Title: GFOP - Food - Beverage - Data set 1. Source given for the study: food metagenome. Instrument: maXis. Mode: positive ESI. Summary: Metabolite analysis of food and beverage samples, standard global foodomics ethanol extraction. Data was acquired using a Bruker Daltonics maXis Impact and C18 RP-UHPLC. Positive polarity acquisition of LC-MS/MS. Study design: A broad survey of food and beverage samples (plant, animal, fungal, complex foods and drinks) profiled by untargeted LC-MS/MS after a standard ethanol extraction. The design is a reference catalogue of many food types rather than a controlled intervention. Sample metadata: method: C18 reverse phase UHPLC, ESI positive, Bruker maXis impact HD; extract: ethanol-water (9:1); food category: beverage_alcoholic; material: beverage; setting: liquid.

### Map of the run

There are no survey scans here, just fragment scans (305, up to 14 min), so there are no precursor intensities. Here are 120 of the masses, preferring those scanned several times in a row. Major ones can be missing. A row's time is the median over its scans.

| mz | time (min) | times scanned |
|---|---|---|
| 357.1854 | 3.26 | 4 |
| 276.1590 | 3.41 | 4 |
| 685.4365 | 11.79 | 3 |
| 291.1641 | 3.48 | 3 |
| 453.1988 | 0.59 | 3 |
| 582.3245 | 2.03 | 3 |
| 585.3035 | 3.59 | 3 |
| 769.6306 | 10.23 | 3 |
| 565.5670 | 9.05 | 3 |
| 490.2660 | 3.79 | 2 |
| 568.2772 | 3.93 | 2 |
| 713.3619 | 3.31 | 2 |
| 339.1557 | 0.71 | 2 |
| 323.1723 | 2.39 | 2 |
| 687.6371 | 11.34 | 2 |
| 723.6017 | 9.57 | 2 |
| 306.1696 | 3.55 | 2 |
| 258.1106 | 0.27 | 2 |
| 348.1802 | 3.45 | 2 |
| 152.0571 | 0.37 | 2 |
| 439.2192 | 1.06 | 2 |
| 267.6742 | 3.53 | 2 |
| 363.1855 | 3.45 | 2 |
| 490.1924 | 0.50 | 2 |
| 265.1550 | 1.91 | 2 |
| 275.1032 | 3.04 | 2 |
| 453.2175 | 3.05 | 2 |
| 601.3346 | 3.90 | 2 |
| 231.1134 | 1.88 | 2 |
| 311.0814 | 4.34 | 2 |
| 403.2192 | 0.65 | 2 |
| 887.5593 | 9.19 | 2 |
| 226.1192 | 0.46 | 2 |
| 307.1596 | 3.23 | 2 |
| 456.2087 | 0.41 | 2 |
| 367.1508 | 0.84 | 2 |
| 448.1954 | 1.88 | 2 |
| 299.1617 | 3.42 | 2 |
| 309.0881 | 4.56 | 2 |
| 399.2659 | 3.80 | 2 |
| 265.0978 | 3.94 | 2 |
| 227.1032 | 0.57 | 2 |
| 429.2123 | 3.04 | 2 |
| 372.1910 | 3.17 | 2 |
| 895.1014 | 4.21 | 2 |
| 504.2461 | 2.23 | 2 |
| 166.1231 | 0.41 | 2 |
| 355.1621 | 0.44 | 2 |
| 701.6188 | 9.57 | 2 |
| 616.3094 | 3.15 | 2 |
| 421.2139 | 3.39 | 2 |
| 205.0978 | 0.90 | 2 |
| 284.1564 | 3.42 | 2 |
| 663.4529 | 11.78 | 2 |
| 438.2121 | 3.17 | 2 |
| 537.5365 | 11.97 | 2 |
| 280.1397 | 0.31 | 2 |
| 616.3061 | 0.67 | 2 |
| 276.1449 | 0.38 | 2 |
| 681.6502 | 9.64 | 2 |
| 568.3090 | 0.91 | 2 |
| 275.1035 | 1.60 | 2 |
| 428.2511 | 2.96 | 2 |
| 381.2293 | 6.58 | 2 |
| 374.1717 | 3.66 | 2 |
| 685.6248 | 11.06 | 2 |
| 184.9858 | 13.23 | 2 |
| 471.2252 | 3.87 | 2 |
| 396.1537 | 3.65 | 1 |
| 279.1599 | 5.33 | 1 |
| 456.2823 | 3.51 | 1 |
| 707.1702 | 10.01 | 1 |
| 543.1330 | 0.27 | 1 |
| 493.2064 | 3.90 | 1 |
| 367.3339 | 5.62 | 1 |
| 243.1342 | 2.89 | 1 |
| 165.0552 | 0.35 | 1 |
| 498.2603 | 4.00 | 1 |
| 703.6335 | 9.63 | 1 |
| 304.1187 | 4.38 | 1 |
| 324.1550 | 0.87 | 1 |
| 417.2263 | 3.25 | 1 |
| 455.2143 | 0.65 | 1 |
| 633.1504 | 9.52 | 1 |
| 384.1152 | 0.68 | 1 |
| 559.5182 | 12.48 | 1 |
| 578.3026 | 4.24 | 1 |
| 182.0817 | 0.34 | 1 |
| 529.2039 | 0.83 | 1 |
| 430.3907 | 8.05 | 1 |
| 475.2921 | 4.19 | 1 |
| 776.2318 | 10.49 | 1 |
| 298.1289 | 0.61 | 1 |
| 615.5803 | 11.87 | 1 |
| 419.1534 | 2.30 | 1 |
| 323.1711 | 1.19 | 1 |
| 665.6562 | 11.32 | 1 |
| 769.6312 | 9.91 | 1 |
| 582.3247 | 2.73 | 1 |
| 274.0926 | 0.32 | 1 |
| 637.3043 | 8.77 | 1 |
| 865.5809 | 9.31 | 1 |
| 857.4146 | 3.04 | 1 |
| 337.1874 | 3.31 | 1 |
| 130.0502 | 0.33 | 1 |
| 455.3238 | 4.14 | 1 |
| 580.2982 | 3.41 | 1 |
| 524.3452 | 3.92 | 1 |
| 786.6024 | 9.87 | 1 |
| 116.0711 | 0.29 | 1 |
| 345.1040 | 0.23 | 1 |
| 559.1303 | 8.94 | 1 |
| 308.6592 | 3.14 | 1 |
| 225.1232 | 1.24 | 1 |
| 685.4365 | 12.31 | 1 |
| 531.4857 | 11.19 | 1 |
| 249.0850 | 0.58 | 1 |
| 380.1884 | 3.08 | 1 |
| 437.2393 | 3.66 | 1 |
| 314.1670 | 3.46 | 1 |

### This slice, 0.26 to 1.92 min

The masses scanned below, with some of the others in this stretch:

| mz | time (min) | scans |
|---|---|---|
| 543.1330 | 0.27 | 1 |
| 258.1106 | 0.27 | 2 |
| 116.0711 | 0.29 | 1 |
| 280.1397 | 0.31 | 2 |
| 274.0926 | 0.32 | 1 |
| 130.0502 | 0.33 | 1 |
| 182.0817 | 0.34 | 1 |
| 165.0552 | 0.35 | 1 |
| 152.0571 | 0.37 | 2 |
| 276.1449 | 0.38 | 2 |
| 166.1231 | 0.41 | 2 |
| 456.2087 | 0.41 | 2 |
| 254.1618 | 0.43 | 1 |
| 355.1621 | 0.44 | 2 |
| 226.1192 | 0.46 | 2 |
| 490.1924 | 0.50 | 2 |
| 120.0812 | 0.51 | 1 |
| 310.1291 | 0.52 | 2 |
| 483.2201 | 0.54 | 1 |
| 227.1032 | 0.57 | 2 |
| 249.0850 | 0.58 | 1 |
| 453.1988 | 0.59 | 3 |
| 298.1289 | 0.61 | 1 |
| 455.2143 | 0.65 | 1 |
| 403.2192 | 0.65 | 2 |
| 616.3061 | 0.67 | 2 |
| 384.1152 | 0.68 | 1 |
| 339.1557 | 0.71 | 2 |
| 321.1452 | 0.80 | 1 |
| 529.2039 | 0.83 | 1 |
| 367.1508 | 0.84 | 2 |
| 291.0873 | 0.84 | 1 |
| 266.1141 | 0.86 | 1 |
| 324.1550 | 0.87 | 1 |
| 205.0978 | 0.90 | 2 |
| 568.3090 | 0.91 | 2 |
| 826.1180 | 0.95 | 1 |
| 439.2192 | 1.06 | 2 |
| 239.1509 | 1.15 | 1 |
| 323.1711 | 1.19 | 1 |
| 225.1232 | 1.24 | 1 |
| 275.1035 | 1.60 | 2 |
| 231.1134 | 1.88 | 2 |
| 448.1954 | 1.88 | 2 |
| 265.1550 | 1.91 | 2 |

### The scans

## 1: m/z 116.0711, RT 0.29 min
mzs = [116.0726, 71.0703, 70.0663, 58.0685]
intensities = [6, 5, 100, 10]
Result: Ion formula C5H10NO2+; adduct and structure open. May be an in-source fragment.

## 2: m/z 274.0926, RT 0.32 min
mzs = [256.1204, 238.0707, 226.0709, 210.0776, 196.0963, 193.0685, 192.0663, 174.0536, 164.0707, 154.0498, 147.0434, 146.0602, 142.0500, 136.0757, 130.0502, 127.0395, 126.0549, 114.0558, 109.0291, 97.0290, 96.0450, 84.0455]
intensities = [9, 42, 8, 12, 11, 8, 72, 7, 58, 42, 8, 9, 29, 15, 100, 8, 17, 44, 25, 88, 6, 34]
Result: Ion C11H16NO7+, likely [M+H]+ of C11H15NO7; structure open. Likely class: Carboxylic acids and derivatives.
Structure candidates for C11H17NO8 [M+H-H2O]+, most likely first:
- O=C(O)C1CCC(=O)N1CC1(O)OCC(O)C(O)C1O, p=8%
- N-Fructosyl pyroglutamate, O=C(O)C1CCC(=O)N1CC1(O)OC(CO)C(O)C1O, p=7%
- something else, p=85%

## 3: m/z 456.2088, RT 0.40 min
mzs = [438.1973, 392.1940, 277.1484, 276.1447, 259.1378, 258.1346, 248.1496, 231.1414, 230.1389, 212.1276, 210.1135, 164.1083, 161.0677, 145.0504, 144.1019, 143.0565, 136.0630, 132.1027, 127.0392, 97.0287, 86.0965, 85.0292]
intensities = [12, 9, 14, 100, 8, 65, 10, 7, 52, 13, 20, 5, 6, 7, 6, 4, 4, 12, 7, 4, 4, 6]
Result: Ion C18H34NO12+, likely [M+H]+ of C18H33NO12; structure open.
Structure candidates for C18H33NO12 [M+H]+, most likely first:
- CC(C)CC(NCC1(O)OCC(O)C(OC2OC(CO)C(O)C(O)C2O)C1O)C(=O)O, p=23%
- CC(C)CC(NCC1(O)OC(CO)C(OC2OC(CO)C(O)C(O)C2O)C1O)C(=O)O, p=13%
- something else, p=64%

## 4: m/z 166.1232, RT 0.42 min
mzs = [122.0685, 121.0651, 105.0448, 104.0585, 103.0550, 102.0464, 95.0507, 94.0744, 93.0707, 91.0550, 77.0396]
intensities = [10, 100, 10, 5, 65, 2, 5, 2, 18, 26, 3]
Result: Ion formula C10H16NO+; adduct and structure open.

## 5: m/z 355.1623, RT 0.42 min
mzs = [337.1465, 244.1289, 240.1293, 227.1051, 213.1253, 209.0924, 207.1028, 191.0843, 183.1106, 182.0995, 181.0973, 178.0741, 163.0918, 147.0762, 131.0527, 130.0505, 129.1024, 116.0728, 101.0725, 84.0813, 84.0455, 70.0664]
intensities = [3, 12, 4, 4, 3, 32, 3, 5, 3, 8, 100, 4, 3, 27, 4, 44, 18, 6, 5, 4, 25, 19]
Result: Ion C15H23N4O6+, likely [M+H]+ of C15H22N4O6; structure open.
Structure candidates, most likely first:
- NC(=O)CCC(NC(=O)C1CCCN1C(=O)C1CCC(=O)N1)C(=O)O as [M+H]+ (in silico), p=19%
- Glu-Pro-Gln, NC(=O)CCC(NC(=O)C1CCCN1C(=O)C(N)CCC(=O)O)C(=O)O as [M+H-H2O]+, p=9%
- something else, p=72%

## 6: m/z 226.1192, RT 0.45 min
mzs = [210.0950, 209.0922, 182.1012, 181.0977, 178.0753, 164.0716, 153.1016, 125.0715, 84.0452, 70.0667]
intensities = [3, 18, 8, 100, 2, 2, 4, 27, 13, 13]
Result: Ion C10H16N3O3+, likely [M+H]+ of C10H15N3O3; structure open.
Structure candidates, most likely first:
- NC(=O)CCC1NC(=O)C2CCCN2C1=O as [M+H]+ (in silico), p=17%
- NC(=O)C1CCC(=O)N2CCCC2C(=O)N1 as [M+H]+, p=6%
- 1,7-diazatricyclo[7.3.0.03,7]dodecane-2,6,8-trione, O=C1C2CCC(=O)N2C(=O)C2CCCN12 as [M+NH4]+, p=3%
- something else, p=74%

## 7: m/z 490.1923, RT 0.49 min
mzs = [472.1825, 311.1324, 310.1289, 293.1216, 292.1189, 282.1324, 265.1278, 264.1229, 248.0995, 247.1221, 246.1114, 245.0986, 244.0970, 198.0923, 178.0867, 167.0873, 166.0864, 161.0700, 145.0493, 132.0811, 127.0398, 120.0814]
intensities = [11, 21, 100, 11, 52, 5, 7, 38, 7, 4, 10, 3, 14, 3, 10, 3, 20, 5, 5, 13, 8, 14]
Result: Ion C21H32NO12+, likely [M+H]+ of C21H31NO12; structure open. Likely class: Carboxylic acids and derivatives.
Structure candidates for C21H31NO12 [M+H]+, most likely first:
- O=C(O)C(Cc1ccccc1)NCC1(O)OCC(O)C(OC2OC(CO)C(O)C(O)C2O)C1O, p=24%
- O=C(O)C(Cc1ccccc1)NCC1(O)OC(CO)C(OC2OC(CO)C(O)C(O)C2O)C1O (in silico), p=6%
- something else, p=70%

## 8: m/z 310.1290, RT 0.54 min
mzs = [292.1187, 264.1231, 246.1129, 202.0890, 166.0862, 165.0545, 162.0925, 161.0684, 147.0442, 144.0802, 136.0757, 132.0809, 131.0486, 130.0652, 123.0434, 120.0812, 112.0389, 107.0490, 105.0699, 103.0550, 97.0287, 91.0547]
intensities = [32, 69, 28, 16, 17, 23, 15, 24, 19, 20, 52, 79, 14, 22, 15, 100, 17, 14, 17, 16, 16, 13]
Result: Ion formula C15H20NO6+; adduct and structure open.

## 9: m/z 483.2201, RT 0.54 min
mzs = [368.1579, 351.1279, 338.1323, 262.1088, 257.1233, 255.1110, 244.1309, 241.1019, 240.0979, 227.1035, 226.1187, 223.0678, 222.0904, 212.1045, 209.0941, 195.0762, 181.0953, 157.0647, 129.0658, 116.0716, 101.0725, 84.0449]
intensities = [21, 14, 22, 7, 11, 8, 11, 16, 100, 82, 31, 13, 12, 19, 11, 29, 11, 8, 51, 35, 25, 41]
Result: Ion C20H31N6O8+, likely [M+H]+ of C20H30N6O8; structure open.
Structure candidates for C20H30N6O8 [M+H]+, most likely first:
- NC(=O)CCC(NC(=O)C1CCC(=O)N1)C(=O)NC(CCC(N)=O)C(=O)N1CCCC1C(=O)O (in silico), p=20%
- something else, p=80%

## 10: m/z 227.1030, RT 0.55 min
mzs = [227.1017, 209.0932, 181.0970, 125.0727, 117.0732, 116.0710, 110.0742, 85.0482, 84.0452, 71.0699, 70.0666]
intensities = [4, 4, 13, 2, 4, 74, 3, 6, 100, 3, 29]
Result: [M+H]+, C10H14N2O4, O=C1CCC(C(=O)N2CCCC2C(=O)O)N1, PyroGlu-Pro [level 2]

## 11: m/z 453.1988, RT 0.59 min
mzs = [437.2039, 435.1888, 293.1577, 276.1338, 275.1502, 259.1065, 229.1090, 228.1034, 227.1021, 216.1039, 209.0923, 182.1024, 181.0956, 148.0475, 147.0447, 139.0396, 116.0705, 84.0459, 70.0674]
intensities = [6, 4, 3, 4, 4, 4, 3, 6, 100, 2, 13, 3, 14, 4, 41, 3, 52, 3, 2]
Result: Elutes with scan 10, and together they fit one molecule, C10H14N2O4, as [M+H]+ there and [2M+H]+ here. The ion is then C20H29N4O8+.

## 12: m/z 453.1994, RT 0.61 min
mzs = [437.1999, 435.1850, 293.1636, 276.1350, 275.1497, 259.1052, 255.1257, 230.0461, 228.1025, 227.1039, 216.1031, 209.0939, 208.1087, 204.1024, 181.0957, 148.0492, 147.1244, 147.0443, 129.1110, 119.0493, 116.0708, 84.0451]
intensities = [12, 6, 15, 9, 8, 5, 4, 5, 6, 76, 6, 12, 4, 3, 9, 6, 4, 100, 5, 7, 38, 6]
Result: Appears at about the same time as scan 10, and together they fit one molecule, C10H14N2O4, as [M+H]+ there and [2M+H]+ here. The ion is then C20H29N4O8+.

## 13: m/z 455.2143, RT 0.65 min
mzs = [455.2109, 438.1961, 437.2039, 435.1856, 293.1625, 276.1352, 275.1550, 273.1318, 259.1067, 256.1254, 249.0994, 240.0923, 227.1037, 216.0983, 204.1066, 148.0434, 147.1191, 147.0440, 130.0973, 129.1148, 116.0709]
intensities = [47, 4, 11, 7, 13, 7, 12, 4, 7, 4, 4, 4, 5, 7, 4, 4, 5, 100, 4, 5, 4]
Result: Ion C20H31N4O8+, likely [M+H]+ of C20H30N4O8; structure open.

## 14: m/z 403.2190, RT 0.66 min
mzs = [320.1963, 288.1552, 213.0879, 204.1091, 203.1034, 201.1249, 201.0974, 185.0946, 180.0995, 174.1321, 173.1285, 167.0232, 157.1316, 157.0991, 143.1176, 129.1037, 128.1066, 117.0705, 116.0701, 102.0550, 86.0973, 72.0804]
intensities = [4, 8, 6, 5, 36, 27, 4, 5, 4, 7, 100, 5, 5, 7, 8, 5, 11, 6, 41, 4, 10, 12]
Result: Ion C17H31N4O7+, likely [M+H]+ of C17H30N4O7; structure open. Likely class: Polypeptides.

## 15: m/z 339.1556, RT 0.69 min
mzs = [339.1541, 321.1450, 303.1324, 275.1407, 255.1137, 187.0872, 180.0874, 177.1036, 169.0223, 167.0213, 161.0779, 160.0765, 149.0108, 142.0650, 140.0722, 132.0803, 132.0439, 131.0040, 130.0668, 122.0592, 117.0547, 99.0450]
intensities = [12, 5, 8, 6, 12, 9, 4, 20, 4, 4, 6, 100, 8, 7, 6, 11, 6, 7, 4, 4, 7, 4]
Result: Ion C16H23N2O6+, likely [M+H]+ of C16H22N2O6; structure open. Likely class: Indoles and derivatives.
Structure candidates for C16H22N2O6 [M+H]+, most likely first:
- Desoxyfructo-serotonin, O=C(CNCCc1c[nH]c2ccc(O)cc12)C(O)C(O)C(O)CO, p=12%
- O=C(NCCc1c[nH]c2ccc(O)cc12)C(O)CC(O)C(O)CO (in silico), p=5%
- Oc1ccc2[nH]cc(CCNCC3(O)OCC(O)C(O)C3O)c2c1, p=3%
- something else, p=80%

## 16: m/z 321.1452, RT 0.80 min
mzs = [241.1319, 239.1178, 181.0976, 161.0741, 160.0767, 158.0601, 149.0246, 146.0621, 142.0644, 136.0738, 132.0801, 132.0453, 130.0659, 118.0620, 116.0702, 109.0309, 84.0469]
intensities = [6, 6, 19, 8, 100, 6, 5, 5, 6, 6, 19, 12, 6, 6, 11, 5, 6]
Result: Ion C16H21N2O5+, likely [M+H]+ of C16H20N2O5; structure open.
Structure candidates for C16H20N2O5 [M+H]+, most likely first:
- O=C(O)CCCC(NCCc1c[nH]c2ccc(O)cc12)C(=O)O (in silico), p=15%
- O=C(O)CCC(O)CC(=O)NCCc1c[nH]c2ccc(O)cc12 (in silico), p=3%
- something else, p=82%

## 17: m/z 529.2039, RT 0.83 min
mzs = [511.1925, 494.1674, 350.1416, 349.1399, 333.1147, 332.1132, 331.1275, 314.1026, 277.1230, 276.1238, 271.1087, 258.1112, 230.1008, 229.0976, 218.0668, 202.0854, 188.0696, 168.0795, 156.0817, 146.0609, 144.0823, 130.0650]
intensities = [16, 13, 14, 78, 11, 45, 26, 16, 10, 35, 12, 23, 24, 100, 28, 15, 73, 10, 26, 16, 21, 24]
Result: Ion C23H33N2O12+, likely [M+H]+ of C23H32N2O12; structure open.

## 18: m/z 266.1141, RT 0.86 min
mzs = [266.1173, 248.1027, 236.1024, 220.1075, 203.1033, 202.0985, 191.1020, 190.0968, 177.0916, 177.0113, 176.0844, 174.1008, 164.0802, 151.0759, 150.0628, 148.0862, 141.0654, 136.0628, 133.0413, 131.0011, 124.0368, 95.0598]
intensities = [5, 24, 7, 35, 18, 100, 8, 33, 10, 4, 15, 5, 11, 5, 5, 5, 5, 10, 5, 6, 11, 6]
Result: Ion C12H16N3O4+, likely [M+H]+ of C12H15N3O4; structure open.

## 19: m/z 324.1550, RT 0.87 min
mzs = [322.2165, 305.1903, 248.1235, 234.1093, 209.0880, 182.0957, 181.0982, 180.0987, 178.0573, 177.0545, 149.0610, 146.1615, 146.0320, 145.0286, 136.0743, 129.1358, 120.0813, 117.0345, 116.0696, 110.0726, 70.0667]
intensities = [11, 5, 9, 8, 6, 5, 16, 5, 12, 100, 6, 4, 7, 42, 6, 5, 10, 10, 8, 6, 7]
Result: Ion C15H22N3O5+, likely [M+H]+ of C15H21N3O5; structure open.
Structure candidates for C15H21N3O5 [M+H]+, most likely first:
- O=C1CCC(C(=O)N2CCCC2C(=O)N2CCCC2C(=O)O)N1 (in silico), p=22%
- something else, p=78%

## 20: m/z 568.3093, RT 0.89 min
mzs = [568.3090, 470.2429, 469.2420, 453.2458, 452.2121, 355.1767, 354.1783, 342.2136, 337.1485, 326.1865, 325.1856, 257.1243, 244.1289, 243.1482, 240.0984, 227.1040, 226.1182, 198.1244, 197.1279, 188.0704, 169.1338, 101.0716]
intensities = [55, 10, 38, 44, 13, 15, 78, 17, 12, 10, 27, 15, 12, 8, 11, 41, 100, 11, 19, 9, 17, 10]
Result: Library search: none. Formula: undetermined. Fragments with one fitting formula: 101.0716 C4H9N2O+.

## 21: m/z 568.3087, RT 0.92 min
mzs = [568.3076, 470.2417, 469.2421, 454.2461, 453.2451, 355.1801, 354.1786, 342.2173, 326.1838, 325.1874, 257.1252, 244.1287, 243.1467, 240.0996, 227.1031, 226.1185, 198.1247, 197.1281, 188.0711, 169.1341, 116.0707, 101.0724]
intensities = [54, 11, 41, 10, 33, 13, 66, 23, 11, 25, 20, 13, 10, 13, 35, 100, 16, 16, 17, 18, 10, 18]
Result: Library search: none. Formula: undetermined. Fragments with one fitting formula: 169.1341 C9H17N2O+, 116.0707 C5H10NO2+.

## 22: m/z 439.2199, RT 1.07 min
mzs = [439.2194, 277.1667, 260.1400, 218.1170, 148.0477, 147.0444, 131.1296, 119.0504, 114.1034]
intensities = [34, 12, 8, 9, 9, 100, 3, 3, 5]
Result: Ion C20H31N4O7+, likely [M+H]+ of C20H30N4O7; structure open.
Structure candidates for C20H30N4O7 [M+H]+, most likely first:
- N=C(N)NCCCCNC(=O)C=Cc1ccc(OC2OC(CO)C(O)C(O)C2O)cc1 (in silico), p=21%
- something else, p=79%

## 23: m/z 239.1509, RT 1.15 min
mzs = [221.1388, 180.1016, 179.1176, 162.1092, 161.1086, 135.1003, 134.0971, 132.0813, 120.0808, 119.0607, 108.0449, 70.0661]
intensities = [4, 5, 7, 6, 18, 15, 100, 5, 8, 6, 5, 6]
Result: Ion formula C11H19N4O2+; adduct and structure open.

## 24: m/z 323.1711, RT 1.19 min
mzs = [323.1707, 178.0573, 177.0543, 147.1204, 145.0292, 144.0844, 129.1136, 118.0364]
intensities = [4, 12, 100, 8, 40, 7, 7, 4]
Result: Ion C15H23N4O4+, likely [M+H]+ of C15H22N4O4; structure open. Likely class: Cinnamic acids and derivatives.
Structure candidates for C15H22N4O4 [M+H]+, most likely first:
- COc1cc(C=CC(=O)NCCC(O)CNC(=N)N)ccc1O (in silico), p=11%
- COc1cc(C=CC(=O)NCC(O)CCNC(=N)N)ccc1O (in silico), p=3%
- something else, p=86%

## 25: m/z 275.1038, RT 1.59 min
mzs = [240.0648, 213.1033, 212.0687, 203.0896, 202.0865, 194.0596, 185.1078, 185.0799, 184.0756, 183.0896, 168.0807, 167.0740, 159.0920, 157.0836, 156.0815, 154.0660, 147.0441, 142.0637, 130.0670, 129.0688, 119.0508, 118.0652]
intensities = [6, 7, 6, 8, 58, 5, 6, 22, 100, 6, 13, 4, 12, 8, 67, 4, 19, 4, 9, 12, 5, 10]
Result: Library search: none. Tentative formulas, best first: C14H15N2O4+, score 0.44. Fragments with one fitting formula: 159.0920 C10H11N2+, 156.0815 C11H10N+, 118.0652 C8H8N+.

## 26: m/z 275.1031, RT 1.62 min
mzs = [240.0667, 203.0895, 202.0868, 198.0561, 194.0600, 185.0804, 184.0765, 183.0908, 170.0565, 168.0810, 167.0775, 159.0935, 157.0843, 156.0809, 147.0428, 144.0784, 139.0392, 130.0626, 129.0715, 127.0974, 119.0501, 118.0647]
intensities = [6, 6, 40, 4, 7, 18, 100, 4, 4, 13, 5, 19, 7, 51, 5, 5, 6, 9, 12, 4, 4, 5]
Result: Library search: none. Tentative formulas, best first: C14H15N2O4+, score 0.76. Top candidate: [M+H]+ of C14H14N2O4. Fragments with one fitting formula: 156.0809 C11H10N+, 118.0647 C8H8N+.

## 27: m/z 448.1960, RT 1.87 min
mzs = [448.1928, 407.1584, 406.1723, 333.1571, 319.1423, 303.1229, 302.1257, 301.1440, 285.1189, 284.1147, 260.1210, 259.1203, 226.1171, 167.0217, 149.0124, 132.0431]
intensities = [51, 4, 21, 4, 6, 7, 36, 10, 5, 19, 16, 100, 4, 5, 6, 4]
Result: [M+H]+ of C19H25N7O6; best candidate, uncertain: NC1=NC2NCC(CNc3ccc(C(=O)NC(CCC(=O)O)C(=O)O)cc3)NC2C(=O)N1. Likely class: Carboxylic acids and derivatives.
Structure candidates for C19H25N7O6 [M+H]+, most likely first:
- NC1=NC2NCC(CNc3ccc(C(=O)NC(CCC(=O)O)C(=O)O)cc3)NC2C(=O)N1, p=57%
- something else, p=43%

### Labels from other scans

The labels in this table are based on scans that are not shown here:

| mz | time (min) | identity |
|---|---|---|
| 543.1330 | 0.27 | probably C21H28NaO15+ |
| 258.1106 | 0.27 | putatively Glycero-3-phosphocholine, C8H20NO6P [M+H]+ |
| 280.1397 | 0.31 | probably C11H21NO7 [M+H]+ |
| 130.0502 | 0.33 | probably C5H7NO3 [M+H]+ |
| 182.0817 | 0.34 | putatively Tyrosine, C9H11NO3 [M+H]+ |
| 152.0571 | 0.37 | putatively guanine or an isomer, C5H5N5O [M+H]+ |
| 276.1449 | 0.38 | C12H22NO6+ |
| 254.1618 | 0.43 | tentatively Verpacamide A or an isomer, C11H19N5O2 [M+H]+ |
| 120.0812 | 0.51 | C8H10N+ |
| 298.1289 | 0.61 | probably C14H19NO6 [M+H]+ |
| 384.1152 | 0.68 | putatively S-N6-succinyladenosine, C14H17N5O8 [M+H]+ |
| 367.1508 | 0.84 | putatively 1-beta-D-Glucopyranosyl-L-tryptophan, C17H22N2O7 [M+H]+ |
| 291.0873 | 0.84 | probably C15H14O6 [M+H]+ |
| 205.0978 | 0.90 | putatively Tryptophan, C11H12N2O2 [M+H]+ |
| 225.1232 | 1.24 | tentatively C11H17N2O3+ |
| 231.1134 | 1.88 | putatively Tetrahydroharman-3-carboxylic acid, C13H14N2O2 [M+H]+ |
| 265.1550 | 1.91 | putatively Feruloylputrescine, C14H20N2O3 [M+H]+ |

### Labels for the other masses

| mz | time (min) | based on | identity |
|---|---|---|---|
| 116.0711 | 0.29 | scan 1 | probably C5H10NO2+ |
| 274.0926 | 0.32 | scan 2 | probably C11H15NO7 [M+H]+ |
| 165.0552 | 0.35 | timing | probably [M+H-NH3]+ of the molecule that gives 182.0817 (putatively Tyrosine) |
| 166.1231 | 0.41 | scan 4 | C10H16NO+ |
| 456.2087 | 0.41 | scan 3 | probably C18H33NO12 [M+H]+ |
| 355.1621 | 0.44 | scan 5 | probably C15H22N4O6 [M+H]+ |
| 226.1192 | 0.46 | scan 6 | probably C10H15N3O3 [M+H]+ |
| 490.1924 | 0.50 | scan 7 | probably C21H31NO12 [M+H]+ |
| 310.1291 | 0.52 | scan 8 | C15H20NO6+ |
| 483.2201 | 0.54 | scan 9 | probably C20H30N6O8 [M+H]+ |
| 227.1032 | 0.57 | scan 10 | putatively PyroGlu-Pro, C10H14N2O4 [M+H]+ |
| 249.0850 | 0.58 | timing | probably [M+Na]+ of the molecule that gives 227.1032 (putatively PyroGlu-Pro) |
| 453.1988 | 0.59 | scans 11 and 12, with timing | probably [2M+H]+ of the molecule that gives 227.1032 (putatively PyroGlu-Pro) |
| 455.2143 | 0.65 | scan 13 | probably C20H30N4O8 [M+H]+ |
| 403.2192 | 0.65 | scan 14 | probably C17H30N4O7 [M+H]+ |
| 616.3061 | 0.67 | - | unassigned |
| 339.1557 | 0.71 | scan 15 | probably C16H22N2O6 [M+H]+ |
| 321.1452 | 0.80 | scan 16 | probably C16H20N2O5 [M+H]+ |
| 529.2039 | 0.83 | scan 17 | probably C23H32N2O12 [M+H]+ |
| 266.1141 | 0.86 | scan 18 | probably C12H15N3O4 [M+H]+ |
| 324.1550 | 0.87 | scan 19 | probably C15H21N3O5 [M+H]+ |
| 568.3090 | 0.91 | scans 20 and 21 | unassigned |
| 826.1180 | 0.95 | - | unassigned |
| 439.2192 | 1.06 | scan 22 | probably C20H30N4O7 [M+H]+ |
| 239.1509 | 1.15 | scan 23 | C11H19N4O2+ |
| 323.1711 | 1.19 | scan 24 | probably C15H22N4O4 [M+H]+ |
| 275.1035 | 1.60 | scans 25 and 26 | unassigned |
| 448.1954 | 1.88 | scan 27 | tentatively NC1=NC2NCC(CNc3ccc(C(=O)NC(CCC(=O)O)C(=O)O)cc3)NC2C(=O)N1, C19H25N7O6 [M+H]+ |

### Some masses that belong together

- At 0.34 min, 2 masses probably come from one molecule, putatively Tyrosine (C9H11NO3): 182.0817 [M+H]+ and 165.0552 [M+H-NH3]+.
- At 0.57 min, 3 masses probably come from one molecule, putatively PyroGlu-Pro (C10H14N2O4): 227.1032 [M+H]+, 249.0850 [M+Na]+ and 453.1988 [2M+H]+.